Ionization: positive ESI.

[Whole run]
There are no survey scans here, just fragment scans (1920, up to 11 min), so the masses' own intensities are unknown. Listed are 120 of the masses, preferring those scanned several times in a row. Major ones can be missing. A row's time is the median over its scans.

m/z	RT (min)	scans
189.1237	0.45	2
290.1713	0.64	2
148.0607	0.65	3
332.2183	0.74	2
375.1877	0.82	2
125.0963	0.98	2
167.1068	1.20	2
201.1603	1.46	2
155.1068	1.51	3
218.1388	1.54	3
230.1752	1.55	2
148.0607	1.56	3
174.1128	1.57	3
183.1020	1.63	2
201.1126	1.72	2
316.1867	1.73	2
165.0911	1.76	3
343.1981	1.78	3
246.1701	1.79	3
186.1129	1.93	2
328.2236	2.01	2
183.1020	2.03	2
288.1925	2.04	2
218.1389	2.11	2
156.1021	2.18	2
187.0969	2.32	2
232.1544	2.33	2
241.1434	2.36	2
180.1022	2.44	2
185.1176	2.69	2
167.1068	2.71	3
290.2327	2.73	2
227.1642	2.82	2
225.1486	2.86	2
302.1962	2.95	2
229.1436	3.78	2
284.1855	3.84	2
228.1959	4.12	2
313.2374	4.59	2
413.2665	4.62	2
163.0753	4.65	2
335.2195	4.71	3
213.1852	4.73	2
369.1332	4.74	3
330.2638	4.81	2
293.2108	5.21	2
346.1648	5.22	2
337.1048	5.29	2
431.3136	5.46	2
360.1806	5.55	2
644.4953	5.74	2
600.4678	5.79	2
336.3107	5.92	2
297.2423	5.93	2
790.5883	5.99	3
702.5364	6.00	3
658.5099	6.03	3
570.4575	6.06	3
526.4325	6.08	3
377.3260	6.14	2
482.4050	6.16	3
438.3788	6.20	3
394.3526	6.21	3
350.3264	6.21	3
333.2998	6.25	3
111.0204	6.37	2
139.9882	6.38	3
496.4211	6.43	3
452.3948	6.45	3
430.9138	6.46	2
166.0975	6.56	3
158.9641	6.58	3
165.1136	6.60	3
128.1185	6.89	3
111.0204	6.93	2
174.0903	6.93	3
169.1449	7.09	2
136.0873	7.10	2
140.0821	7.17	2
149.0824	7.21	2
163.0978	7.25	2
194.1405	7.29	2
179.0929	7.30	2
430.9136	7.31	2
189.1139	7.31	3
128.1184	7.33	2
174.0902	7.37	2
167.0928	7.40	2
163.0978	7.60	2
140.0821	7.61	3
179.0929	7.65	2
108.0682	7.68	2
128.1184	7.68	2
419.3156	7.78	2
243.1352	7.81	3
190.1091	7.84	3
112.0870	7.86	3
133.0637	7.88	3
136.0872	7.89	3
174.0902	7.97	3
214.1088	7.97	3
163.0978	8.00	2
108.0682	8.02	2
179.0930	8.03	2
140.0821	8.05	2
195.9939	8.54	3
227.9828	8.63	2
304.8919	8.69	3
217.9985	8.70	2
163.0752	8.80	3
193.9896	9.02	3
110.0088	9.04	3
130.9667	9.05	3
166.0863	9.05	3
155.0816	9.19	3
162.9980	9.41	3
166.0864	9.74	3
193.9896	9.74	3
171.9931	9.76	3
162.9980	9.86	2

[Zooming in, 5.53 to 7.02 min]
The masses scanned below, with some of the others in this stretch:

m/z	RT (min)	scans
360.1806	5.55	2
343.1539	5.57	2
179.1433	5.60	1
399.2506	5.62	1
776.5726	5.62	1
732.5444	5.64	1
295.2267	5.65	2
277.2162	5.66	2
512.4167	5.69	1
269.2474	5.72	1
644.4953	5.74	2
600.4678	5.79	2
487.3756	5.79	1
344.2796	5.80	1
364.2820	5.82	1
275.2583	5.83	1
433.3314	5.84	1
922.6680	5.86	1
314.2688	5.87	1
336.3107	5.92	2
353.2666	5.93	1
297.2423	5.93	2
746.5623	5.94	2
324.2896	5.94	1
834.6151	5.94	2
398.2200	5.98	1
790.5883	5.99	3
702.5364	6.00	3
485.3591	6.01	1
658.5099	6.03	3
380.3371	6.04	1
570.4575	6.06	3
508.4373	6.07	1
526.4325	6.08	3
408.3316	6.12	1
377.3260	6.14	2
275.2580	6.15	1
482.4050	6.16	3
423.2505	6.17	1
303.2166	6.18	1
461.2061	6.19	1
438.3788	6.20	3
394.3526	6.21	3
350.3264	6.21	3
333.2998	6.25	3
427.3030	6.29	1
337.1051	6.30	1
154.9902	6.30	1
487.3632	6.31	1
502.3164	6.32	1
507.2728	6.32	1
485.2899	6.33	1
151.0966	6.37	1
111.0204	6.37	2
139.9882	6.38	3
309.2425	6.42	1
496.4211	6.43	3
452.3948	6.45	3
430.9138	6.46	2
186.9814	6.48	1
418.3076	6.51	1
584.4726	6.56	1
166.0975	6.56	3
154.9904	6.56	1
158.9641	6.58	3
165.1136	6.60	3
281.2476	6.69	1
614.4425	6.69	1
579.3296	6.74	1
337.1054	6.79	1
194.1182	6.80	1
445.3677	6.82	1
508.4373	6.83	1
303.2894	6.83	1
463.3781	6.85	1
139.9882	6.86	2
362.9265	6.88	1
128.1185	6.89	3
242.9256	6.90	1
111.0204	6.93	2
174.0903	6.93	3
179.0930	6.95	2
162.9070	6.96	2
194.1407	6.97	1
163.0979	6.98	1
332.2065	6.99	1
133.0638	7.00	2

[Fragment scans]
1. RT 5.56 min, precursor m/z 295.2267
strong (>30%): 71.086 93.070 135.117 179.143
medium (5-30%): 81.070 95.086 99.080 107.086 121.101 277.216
C18H30O3, seen as [M+H]+: FA 18:3;O. (fatty acid).
Peaks: m/z 71.086 C5H11+; m/z 81.070 C6H9+; m/z 93.070 C7H9+; m/z 95.086 C7H11+; m/z 99.080 C6H11O+; m/z 107.086 C8H11+; m/z 121.101 C9H13+; m/z 135.117 C10H15+; m/z 179.143 C12H19O+; m/z 277.216 C18H29O2+ (H2O lost)

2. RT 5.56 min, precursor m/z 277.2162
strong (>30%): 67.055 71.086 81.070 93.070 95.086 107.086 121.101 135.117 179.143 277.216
Appears at about the same time as scan 1, and the two masses fit one molecule, C18H30O3, as [M+H]+ there and [M+H-H2O]+ here. The ion is then C18H29O2+.
Peaks: m/z 67.055 C5H7+; m/z 71.086 C5H11+; m/z 81.070 C6H9+; m/z 93.070 C7H9+; m/z 95.086 C7H11+; m/z 107.086 C8H11+; m/z 121.101 C9H13+; m/z 135.117 C10H15+; m/z 179.143 C12H19O+ (C6H10O lost); m/z 277.216 C18H29O2+ precursor

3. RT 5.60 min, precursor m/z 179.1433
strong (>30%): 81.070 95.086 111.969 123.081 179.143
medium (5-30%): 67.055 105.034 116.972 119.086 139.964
Ion formula C12H19O+; adduct and structure open. (p = 0.97).
Peaks: m/z 67.055 C5H7+; m/z 81.070 C6H9+ (C6H10O lost); m/z 95.086 C7H11+ (C5H8O lost); m/z 119.086 C9H11+ (C3H8O lost); m/z 123.081 C8H11O+ (C4H8 lost); m/z 179.143 C12H19O+ precursor

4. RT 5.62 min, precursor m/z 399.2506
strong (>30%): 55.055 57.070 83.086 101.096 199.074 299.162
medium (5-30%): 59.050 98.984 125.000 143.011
C18H39O7P, seen as [M+H]+; assigned to Tri(butoxyethyl)phosphate, CCCCOCCOP(=O)(OCCOCCCC)OCCOCCCC. (p = 0.97). Likely class: Organic phosphoric acids and derivatives.
Chance of each structure for C18H39O7P [M+H]+: Tri(butoxyethyl)phosphate, CCCCOCCOP(=O)(OCCOCCCC)OCCOCCCC, p=97%; none of these, p=3%
Peaks: m/z 55.055 C4H7+; m/z 57.070 C4H9+ (piece *CCCC); m/z 59.050 C3H7O+; m/z 83.086 C6H11+; m/z 98.984 H4O4P+; m/z 101.096 C6H13O+ (piece *CCOCCCC); m/z 125.000 C2H6O4P+; m/z 143.011 C2H8O5P+; m/z 199.074 C6H16O5P+; m/z 299.162 C12H28O6P+ (piece *OP(=O)(OCCOCCCC)OCCOCCCC)

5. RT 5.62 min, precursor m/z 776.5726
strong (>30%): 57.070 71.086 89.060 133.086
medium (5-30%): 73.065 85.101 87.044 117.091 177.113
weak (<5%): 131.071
Likely formula C38H78O14 ([M+NH4]+, ion C38H82NO14+). (p = 0.93). Likely class: Organooxygen compounds.
Chance of each structure for C38H78O14 [M+NH4]+: CCCCCCCCCCCCOCCOCCOCCOCCOCCOCCOCCOCCOCCOCCOCCOCCOCCO, p=47%; none of these, p=53%
Peaks: m/z 57.070 C4H9+; m/z 71.086 C5H11+; m/z 73.065 C4H9O+; m/z 85.101 C6H13+; m/z 87.044 C4H7O2+; m/z 89.060 C4H9O2+; m/z 117.091 C6H13O2+; m/z 131.071 C6H11O3+; m/z 133.086 C6H13O3+; m/z 177.113 C8H17O4+

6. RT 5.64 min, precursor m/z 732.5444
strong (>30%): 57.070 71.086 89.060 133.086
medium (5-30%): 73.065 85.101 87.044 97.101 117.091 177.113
Likely formula C36H74O13 ([M+NH4]+, ion C36H78NO13+). (p = 0.92). Likely class: Organooxygen compounds.
Chance of each structure for C36H74O13 [M+NH4]+: CCCCCCCCCCCCOCCOCCOCCOCCOCCOCCOCCOCCOCCOCCOCCOCCO, p=46%; none of these, p=54%
Peaks: m/z 57.070 C4H9+; m/z 71.086 C5H11+; m/z 73.065 C4H9O+; m/z 85.101 C6H13+; m/z 87.044 C4H7O2+; m/z 89.060 C4H9O2+; m/z 97.101 C7H13+; m/z 117.091 C6H13O2+; m/z 133.086 C6H13O3+; m/z 177.113 C8H17O4+

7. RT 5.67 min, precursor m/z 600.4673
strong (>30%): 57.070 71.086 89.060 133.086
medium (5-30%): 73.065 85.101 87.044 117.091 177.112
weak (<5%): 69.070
[M+NH4]+ of Polidocanol (C30H62O10); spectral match. CCCCCCCCCCCCOCCOCCOCCOCCOCCOCCOCCOCCOCCO Chain, branch and double-bond positions are not determined. Belongs to Organic oxygen compounds > Organooxygen compounds.
Peaks: m/z 57.070 C4H9+; m/z 69.070 C5H9+; m/z 71.086 C5H11+; m/z 73.065 C4H9O+; m/z 85.101 C6H13+; m/z 87.044 C4H7O2+; m/z 89.060 C4H9O2+; m/z 117.091 C6H13O2+; m/z 133.086 C6H13O3+; m/z 177.112 C8H17O4+

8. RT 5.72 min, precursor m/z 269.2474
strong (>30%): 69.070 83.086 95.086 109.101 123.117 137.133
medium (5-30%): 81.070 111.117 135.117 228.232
Likely formula C17H32O2 ([M+H]+, ion C17H33O2+). (p = 0.86).
Chance of each structure for C17H32O2 [M+H]+: CC(O)CC1C(C)(O)CCC2C(C)(C)CCCC21C, p=16%; none of these, p=84%
Peaks: m/z 69.070 C5H9+; m/z 81.070 C6H9+; m/z 83.086 C6H11+; m/z 95.086 C7H11+; m/z 109.101 C8H13+; m/z 111.117 C8H15+; m/z 123.117 C9H15+; m/z 135.117 C10H15+; m/z 137.133 C10H17+

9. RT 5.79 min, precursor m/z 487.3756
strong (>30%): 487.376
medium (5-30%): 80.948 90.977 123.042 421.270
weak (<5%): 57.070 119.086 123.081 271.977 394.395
Fragments with one fitting formula: 123.081 C8H11O+, 119.086 C9H11+, 57.070 C4H9+. No confident formula. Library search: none.

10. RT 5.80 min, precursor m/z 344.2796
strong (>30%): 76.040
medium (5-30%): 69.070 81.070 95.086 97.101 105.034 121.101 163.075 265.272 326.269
Ion formula C19H38NO4+; adduct and structure open. (p = 1.00). Likely class: Carboxylic acids and derivatives.
Peaks: m/z 69.070 C5H9+; m/z 76.040 C2H6NO2+; m/z 81.070 C6H9+; m/z 95.086 C7H11+; m/z 97.101 C7H13+; m/z 105.034 C7H5O+; m/z 121.101 C9H13+; m/z 163.075 C10H11O2+; m/z 326.269 C19H36NO3+ (H2O lost)

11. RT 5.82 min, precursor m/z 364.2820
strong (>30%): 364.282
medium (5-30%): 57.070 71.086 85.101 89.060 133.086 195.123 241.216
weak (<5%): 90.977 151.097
Probably Cer 20:1;O2, C20H39NO3, as [M+Na]+. This ion alone may not settle the call. (p = 0.71).
Peaks: m/z 57.070 C4H9+; m/z 71.086 C5H11+; m/z 85.101 C6H13+; m/z 241.216 C15H29O2+; m/z 364.282 C20H39NNaO3+ precursor

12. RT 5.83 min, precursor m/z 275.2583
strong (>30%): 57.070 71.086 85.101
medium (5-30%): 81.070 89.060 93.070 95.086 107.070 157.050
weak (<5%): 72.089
[M+H]+ of C16H34O3; probably 2-(2-dodecoxyethoxy)ethanol, CCCCCCCCCCCCOCCOCCO or a near isomer. (p = 0.75). Likely class: Organooxygen compounds.
Peaks: m/z 57.070 C4H9+; m/z 71.086 C5H11+; m/z 81.070 C6H9+; m/z 85.101 C6H13+; m/z 93.070 C7H9+; m/z 95.086 C7H11+; m/z 107.070 C4H11O3+

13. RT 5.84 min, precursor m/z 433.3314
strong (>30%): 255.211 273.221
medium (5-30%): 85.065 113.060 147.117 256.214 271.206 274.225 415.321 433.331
Ion formula C27H45O4+; adduct and structure open. (p = 1.00).
Peaks: m/z 85.065 C5H9O+; m/z 113.060 C6H9O2+; m/z 147.117 C11H15+; m/z 255.211 C19H27+; m/z 271.206 C19H27O+; m/z 273.221 C19H29O+; m/z 415.321 C27H43O3+ (H2O lost); m/z 433.331 C27H45O4+ precursor

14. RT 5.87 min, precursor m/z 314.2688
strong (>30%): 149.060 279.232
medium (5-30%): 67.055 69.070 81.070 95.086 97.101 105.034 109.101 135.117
Ion formula C18H36NO3+; adduct and structure open. (p = 1.00).
Peaks: m/z 67.055 C5H7+; m/z 69.070 C5H9+; m/z 81.070 C6H9+; m/z 95.086 C7H11+; m/z 97.101 C7H13+; m/z 105.034 C7H5O+; m/z 109.101 C8H13+; m/z 135.117 C10H15+; m/z 279.232 C18H31O2+ (H2O + NH3 lost)

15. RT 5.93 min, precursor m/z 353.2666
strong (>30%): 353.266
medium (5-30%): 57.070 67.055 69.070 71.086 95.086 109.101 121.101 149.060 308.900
Likely formula C19H38O4 ([M+Na]+, ion C19H38NaO4+). (p = 0.90). Likely class: Fatty Acyls. This ion alone may not settle the call.
Peaks: m/z 57.070 C4H9+; m/z 67.055 C5H7+; m/z 69.070 C5H9+; m/z 71.086 C5H11+; m/z 95.086 C7H11+; m/z 109.101 C8H13+; m/z 121.101 C9H13+; m/z 353.266 C19H38NaO4+ precursor

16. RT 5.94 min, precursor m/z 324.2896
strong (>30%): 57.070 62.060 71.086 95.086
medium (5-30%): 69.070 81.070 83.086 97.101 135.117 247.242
Lipid: NAE 18:2 (C20H37NO2, [M+H]+).
Peaks: m/z 57.070 C4H9+; m/z 62.060 C2H8NO+; m/z 69.070 C5H9+; m/z 71.086 C5H11+; m/z 81.070 C6H9+; m/z 83.086 C6H11+; m/z 95.086 C7H11+; m/z 97.101 C7H13+; m/z 135.117 C10H15+; m/z 247.242 C18H31+ (C2H7NO2 lost)

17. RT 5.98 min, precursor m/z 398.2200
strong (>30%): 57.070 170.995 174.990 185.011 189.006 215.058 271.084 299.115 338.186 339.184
Fragments with one fitting formula: 57.070 C4H9+. No confident formula. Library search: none.

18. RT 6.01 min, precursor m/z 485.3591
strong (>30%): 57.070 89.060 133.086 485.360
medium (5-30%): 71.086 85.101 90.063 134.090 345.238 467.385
Likely formula C29H50O4 ([M+Na]+, ion C29H50NaO4+). This ion alone may not settle the call. (p = 0.84).
Peaks: m/z 57.070 C4H9+; m/z 71.086 C5H11+; m/z 85.101 C6H13+; m/z 485.360 C29H50NaO4+ precursor

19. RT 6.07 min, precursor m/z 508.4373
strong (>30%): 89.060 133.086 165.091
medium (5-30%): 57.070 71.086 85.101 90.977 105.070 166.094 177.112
Fragments with one fitting formula: 133.086 C6H13O3+, 105.070 C8H9+, 89.060 C4H9O2+, 85.101 C6H13+, 71.086 C5H11+, 57.070 C4H9+. No confident formula. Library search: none.

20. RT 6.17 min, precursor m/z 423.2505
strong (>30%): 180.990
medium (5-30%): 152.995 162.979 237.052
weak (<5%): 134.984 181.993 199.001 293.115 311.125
Tentatively dibutyl 2-dibutoxyphosphorylbutanedioate, CCCCOC(=O)CC(C(=O)OCCCC)P(=O)(OCCCC)OCCCC (C20H39O7P, [M+H]+). (p = 0.64). Likely class: Organic phosphonic acids and derivatives.
Chance of each structure for C20H39O7P [M+H]+: dibutyl 2-dibutoxyphosphorylbutanedioate, CCCCOC(=O)CC(C(=O)OCCCC)P(=O)(OCCCC)OCCCC, p=64%; none of these, p=36%
Peaks: m/z 134.984 C3H4O4P+; m/z 152.995 C3H6O5P+; m/z 162.979 C4H4O5P+; m/z 180.990 C4H6O6P+; m/z 237.052 C8H14O6P+

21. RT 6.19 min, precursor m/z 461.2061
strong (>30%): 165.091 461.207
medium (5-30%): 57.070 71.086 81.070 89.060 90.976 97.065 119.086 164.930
Comes out with scan 20, and the two masses fit one molecule, C20H39O7P, as [M+H]+ there and [M+K]+ here. That would make the ion C20H39KO7P+.
Peaks: m/z 57.070 C4H9+; m/z 71.086 C5H11+; m/z 81.070 C6H9+; m/z 89.060 C4H9O2+; m/z 97.065 C6H9O+; m/z 119.086 C9H11+; m/z 165.091 C10H13O2+; m/z 461.207 C20H39KO7P+ precursor

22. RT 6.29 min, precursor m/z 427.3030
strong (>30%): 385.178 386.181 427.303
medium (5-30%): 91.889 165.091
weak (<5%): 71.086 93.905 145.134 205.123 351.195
Fragments with one fitting formula: 165.091 C10H13O2+, 145.134 C7H17N2O+, 71.086 C5H11+. No confident formula. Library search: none.

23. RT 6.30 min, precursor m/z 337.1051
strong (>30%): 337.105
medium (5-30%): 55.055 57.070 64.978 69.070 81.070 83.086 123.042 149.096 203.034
Best ion formula, uncertain: C18H18NaO5+. A better scan would help confirm this. (p = 0.67).
Peaks: m/z 55.055 C4H7+; m/z 57.070 C4H9+; m/z 69.070 C5H9+; m/z 81.070 C6H9+; m/z 83.086 C6H11+; m/z 123.042 C5H8NaO2+; m/z 149.096 C10H13O+; m/z 203.034 C11H7O4+; m/z 337.105 C18H18NaO5+ precursor

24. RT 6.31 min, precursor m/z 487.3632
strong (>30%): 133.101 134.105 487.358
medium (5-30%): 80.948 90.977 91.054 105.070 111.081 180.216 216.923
Fragments with one fitting formula: 133.101 C10H13+, 111.081 C7H11O+, 105.070 C8H9+, 91.054 C7H7+. No confident formula. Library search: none.

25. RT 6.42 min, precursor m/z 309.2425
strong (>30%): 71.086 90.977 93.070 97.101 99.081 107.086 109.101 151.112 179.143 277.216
A weak lead: FA 18:3;O methyl ester, C19H32O3, [M+H]+. (p = 0.61).
Peaks: m/z 71.086 C5H11+; m/z 93.070 C7H9+; m/z 97.101 C7H13+; m/z 99.081 C6H11O+; m/z 107.086 C8H11+; m/z 109.101 C8H13+; m/z 151.112 C10H15O+; m/z 179.143 C12H19O+; m/z 277.216 C18H29O2+ (CH4O lost)

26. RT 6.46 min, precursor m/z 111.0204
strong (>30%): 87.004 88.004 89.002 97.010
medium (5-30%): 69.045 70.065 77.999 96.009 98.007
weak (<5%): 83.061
No confident formula. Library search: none.

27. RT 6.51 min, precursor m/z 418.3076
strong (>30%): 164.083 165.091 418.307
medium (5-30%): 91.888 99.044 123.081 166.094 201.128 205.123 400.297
Losses from the precursor: H2O to 400.297. Candidate ion formulas, none certain: C22H45NO4P+ 0.50; C24H40N3O3+ 0.16. The first would be C22H44NO4P as [M+H]+. Under C22H45NO4P+: fragment formulas: 400.297 C22H43NO3P+, 201.128 C14H17O+, 123.081 C8H11O+. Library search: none.

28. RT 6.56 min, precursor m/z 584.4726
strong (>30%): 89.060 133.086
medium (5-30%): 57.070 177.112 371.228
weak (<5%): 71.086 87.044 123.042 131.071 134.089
[M+NH4]+ of C30H62O9; a weak lead is CCCCCCCCCCCCCCOCCOCCOCCOCCOCCOCCOCCOCCO or something close to it. (p = 0.59). Likely class: Organooxygen compounds.
Peaks: m/z 57.070 C4H9+; m/z 87.044 C4H7O2+; m/z 89.060 C4H9O2+; m/z 133.086 C6H13O3+; m/z 177.112 C8H17O4+; m/z 371.228 C16H35O9+

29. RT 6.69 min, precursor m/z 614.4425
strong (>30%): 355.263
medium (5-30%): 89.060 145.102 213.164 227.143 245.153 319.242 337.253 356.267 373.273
Likely formula C37H56O6 ([M+NH4]+, ion C37H60NO6+). (p = 0.87).
Chance of each structure for C37H56O6 [M+NH4]+: CC(C)Cc1ccc(C(C)C(=O)OC2CCC3(C)C(C2)CC(O)C2C3CC(O)C3(C)C(C(C)CCC(=O)O)CCC23)cc1 (in silico), p=15%; none of these, p=85%
Peaks: m/z 145.102 C11H13+; m/z 213.164 C16H21+; m/z 227.143 C16H19O+; m/z 245.153 C16H21O2+; m/z 319.242 C24H31+; m/z 337.253 C24H33O+; m/z 355.263 C24H35O2+; m/z 373.273 C24H37O3+

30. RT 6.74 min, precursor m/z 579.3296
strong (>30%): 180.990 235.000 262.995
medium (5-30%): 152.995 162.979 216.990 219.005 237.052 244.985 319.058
Likely formula C28H51O10P ([M+H]+, ion C28H52O10P+). (p = 0.86).
Chance of each structure for C28H51O10P [M+H]+: CCCCOC(=O)CC(C(=O)OCCCC)P(=O)(OCCCC)C(CC(=O)OCCCC)C(=O)OCCCC (in silico), p=18%; none of these, p=82%
Peaks: m/z 152.995 C3H6O5P+; m/z 162.979 C4H4O5P+; m/z 180.990 C4H6O6P+; m/z 216.990 C7H6O6P+; m/z 219.005 C7H8O6P+; m/z 235.000 C7H8O7P+; m/z 237.052 C8H14O6P+; m/z 244.985 C8H6O7P+; m/z 262.995 C8H8O8P+

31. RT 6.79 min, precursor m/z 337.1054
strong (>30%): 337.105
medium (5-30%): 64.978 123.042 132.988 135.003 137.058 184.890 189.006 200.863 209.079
No confident formula. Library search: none.

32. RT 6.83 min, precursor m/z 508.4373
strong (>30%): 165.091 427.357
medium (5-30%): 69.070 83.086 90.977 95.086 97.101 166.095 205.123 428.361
Best ion formula, uncertain: C31H58NO4+. A better scan would help confirm this. (p = 0.81).
Peaks: m/z 69.070 C5H9+; m/z 83.086 C6H11+; m/z 95.086 C7H11+; m/z 97.101 C7H13+; m/z 165.091 C10H13O2+; m/z 205.123 C13H17O2+; m/z 427.357 C29H47O2+

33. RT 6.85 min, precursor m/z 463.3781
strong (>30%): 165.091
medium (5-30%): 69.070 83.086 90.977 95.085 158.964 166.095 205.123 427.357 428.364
[M+H]+ of C29H50O4; a weak lead is Cc1c(C)c2c(c(C)c1O)CCC(C)(CCCC(C)CCCC(C)(O)CCCC(C)(C)O)O2 or something close to it. (p = 0.52). Likely class: Prenol lipids.
Chance of each structure for C29H50O4 [M+H]+: Cc1c(C)c2c(c(C)c1O)CCC(C)(CCCC(C)CCCC(C)(O)CCCC(C)(C)O)O2, p=39%; Cc1c(C)c2c(c(C)c1O)CCC(C)(CCCC(C)CC(O)CC(C)CCCC(C)(C)O)O2, p=6%; none of these, p=55%
Peaks: m/z 69.070 C5H9+; m/z 83.086 C6H11+; m/z 95.085 C7H11+; m/z 165.091 C10H13O2+; m/z 205.123 C13H17O2+; m/z 427.357 C29H47O2+ (2 H2O lost); m/z 428.364 C29H48O2+•

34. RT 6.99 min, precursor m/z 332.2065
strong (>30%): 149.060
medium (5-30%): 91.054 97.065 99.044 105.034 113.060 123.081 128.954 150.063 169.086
Best ion formula, uncertain: C16H30NO6+. A better scan would help confirm this. (p = 0.71).
Peaks: m/z 91.054 C7H7+; m/z 97.065 C6H9O+; m/z 99.044 C5H7O2+; m/z 105.034 C7H5O+; m/z 113.060 C6H9O2+; m/z 123.081 C8H11O+; m/z 149.060 C9H9O2+; m/z 169.086 C9H13O3+

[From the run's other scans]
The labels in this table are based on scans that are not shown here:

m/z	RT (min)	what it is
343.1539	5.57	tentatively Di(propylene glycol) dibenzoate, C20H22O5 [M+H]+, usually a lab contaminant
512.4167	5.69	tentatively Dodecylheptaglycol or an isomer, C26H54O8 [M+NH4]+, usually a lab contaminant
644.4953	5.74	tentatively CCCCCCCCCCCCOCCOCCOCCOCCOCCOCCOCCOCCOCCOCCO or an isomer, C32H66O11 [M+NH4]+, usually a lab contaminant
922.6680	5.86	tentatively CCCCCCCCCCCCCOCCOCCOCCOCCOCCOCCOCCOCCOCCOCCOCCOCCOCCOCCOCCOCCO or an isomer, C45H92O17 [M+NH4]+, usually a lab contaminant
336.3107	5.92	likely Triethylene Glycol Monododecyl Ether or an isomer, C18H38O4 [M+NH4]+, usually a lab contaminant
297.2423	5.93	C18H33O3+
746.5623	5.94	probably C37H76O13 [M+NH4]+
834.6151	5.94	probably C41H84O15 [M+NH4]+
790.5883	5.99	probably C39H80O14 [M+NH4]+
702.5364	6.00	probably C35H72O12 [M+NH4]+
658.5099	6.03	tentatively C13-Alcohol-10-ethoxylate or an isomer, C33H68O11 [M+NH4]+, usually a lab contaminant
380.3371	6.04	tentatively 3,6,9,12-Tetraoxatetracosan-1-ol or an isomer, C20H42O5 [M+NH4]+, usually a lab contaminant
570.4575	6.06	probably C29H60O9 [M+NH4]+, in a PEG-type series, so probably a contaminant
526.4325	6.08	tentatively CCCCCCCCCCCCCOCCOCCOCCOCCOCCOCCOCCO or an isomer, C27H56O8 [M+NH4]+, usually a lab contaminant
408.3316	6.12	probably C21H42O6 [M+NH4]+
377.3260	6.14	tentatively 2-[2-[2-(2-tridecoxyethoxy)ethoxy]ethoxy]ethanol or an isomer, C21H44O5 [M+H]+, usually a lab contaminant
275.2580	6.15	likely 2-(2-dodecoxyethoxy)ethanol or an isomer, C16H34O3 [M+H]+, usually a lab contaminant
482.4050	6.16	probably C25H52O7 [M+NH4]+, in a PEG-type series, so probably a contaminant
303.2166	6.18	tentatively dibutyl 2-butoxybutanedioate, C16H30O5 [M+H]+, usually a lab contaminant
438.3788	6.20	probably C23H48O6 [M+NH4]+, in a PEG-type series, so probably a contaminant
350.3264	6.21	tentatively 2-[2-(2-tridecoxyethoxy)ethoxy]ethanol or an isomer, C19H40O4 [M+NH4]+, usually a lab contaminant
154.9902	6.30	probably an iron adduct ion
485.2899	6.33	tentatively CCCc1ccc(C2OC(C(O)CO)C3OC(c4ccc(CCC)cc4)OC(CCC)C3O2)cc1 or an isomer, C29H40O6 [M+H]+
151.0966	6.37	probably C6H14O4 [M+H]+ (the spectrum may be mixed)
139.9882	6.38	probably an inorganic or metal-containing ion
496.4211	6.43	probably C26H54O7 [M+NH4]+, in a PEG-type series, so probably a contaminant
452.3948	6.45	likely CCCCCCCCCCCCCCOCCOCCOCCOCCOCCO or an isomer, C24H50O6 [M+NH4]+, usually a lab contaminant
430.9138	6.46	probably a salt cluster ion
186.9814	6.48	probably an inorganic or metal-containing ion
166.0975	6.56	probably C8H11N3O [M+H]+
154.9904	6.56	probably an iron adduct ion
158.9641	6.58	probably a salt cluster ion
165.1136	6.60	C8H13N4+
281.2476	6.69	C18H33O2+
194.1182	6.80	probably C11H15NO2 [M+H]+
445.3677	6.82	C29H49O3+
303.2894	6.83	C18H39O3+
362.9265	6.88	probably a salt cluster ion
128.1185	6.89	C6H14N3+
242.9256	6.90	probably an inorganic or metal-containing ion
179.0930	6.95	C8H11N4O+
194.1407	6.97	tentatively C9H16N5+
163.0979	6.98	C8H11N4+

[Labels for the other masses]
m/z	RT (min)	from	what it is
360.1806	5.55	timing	probably [M+NH4]+ of the molecule that gives 343.1539 (tentatively Di(propylene glycol) dibenzoate), usually a lab contaminant
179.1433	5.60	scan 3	C12H19O+
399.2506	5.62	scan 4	Tri(butoxyethyl)phosphate, C18H39O7P [M+H]+, usually a lab contaminant
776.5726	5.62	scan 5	probably C38H78O14 [M+NH4]+
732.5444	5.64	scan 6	probably C36H74O13 [M+NH4]+
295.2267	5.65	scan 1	putatively FA 18:3;O, C18H30O3 [M+H]+
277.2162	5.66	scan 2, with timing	probably [M+H-H2O]+ of the molecule that gives 295.2267 (putatively FA 18:3;O)
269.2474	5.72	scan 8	probably C17H32O2 [M+H]+
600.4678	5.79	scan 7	putatively Polidocanol or an isomer, C30H62O10 [M+NH4]+, usually a lab contaminant
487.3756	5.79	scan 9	not assigned
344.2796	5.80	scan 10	C19H38NO4+
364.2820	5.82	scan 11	likely Cer 20:1;O2, C20H39NO3 [M+Na]+
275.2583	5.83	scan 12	likely 2-(2-dodecoxyethoxy)ethanol or an isomer, C16H34O3 [M+H]+, usually a lab contaminant
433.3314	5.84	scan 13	C27H45O4+
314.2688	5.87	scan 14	C18H36NO3+
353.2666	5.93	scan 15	probably C19H38O4 [M+Na]+
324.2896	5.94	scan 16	NAE 18:2, C20H37NO2 [M+H]+
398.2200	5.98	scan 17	not assigned
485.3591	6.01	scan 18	probably C29H50O4 [M+Na]+
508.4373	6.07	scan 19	not assigned
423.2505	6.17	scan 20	tentatively dibutyl 2-dibutoxyphosphorylbutanedioate, C20H39O7P [M+H]+, usually a lab contaminant
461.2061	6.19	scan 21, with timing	probably [M+K]+ of the molecule that gives 423.2505 (tentatively dibutyl 2-dibutoxyphosphorylbutanedioate), usually a lab contaminant
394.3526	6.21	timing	probably [M+NH4]+ of the molecule that gives 377.3260 (C21H44O5), usually a lab contaminant
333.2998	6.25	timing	probably [M+H]+ of the molecule that gives 350.3264 (tentatively 2-[2-(2-tridecoxyethoxy)ethoxy]ethanol or an isomer), usually a lab contaminant
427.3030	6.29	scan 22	not assigned
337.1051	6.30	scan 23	tentatively C18H18NaO5+
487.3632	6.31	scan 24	not assigned
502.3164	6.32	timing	probably [M+NH4]+ of the molecule that gives 485.2899 (C29H40O6)
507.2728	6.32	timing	probably [M+Na]+ of the molecule that gives 485.2899 (C29H40O6)
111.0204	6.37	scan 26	not assigned
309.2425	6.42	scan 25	tentatively FA 18:3;O methyl ester, C19H32O3 [M+H]+
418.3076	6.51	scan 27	not assigned
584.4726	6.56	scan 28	tentatively CCCCCCCCCCCCCCOCCOCCOCCOCCOCCOCCOCCOCCO or an isomer, C30H62O9 [M+NH4]+, usually a lab contaminant
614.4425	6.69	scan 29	probably C37H56O6 [M+NH4]+
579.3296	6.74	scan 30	probably C28H51O10P [M+H]+
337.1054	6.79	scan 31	not assigned
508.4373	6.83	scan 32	tentatively C31H58NO4+
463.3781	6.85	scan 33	tentatively Cc1c(C)c2c(c(C)c1O)CCC(C)(CCCC(C)CCCC(C)(O)CCCC(C)(C)O)O2 or an isomer, C29H50O4 [M+H]+
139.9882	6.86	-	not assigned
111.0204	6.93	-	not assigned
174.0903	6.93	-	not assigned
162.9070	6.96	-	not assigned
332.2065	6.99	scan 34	tentatively C16H30NO6+
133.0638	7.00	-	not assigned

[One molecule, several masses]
- At 5.57 min, 2 masses probably come from one molecule, tentatively Di(propylene glycol) dibenzoate (C20H22O5), usually a lab contaminant: 343.1539 [M+H]+ and 360.1806 [M+NH4]+.
- At 5.65 min, 2 masses probably come from one molecule, putatively FA 18:3;O (C18H30O3): 295.2267 [M+H]+ and 277.2162 [M+H-H2O]+.
- At 6.14 min, 2 masses probably come from one molecule, tentatively 2-[2-[2-(2-tridecoxyethoxy)ethoxy]ethoxy]ethanol or an isomer (C21H44O5), usually a lab contaminant: 377.3260 [M+H]+ and 394.3526 [M+NH4]+.
- At 6.17 min, 2 masses probably come from one molecule, tentatively dibutyl 2-dibutoxyphosphorylbutanedioate (C20H39O7P), usually a lab contaminant: 423.2505 [M+H]+ and 461.2061 [M+K]+.
- At 6.21 min, 2 masses probably come from one molecule, tentatively 2-[2-(2-tridecoxyethoxy)ethoxy]ethanol or an isomer (C19H40O4), usually a lab contaminant: 350.3264 [M+NH4]+ and 333.2998 [M+H]+.
- At 6.33 min, 3 masses probably come from one molecule, tentatively CCCc1ccc(C2OC(C(O)CO)C3OC(c4ccc(CCC)cc4)OC(CCC)C3O2)cc1 or an isomer (C29H40O6): 485.2899 [M+H]+, 507.2728 [M+Na]+ and 502.3164 [M+NH4]+.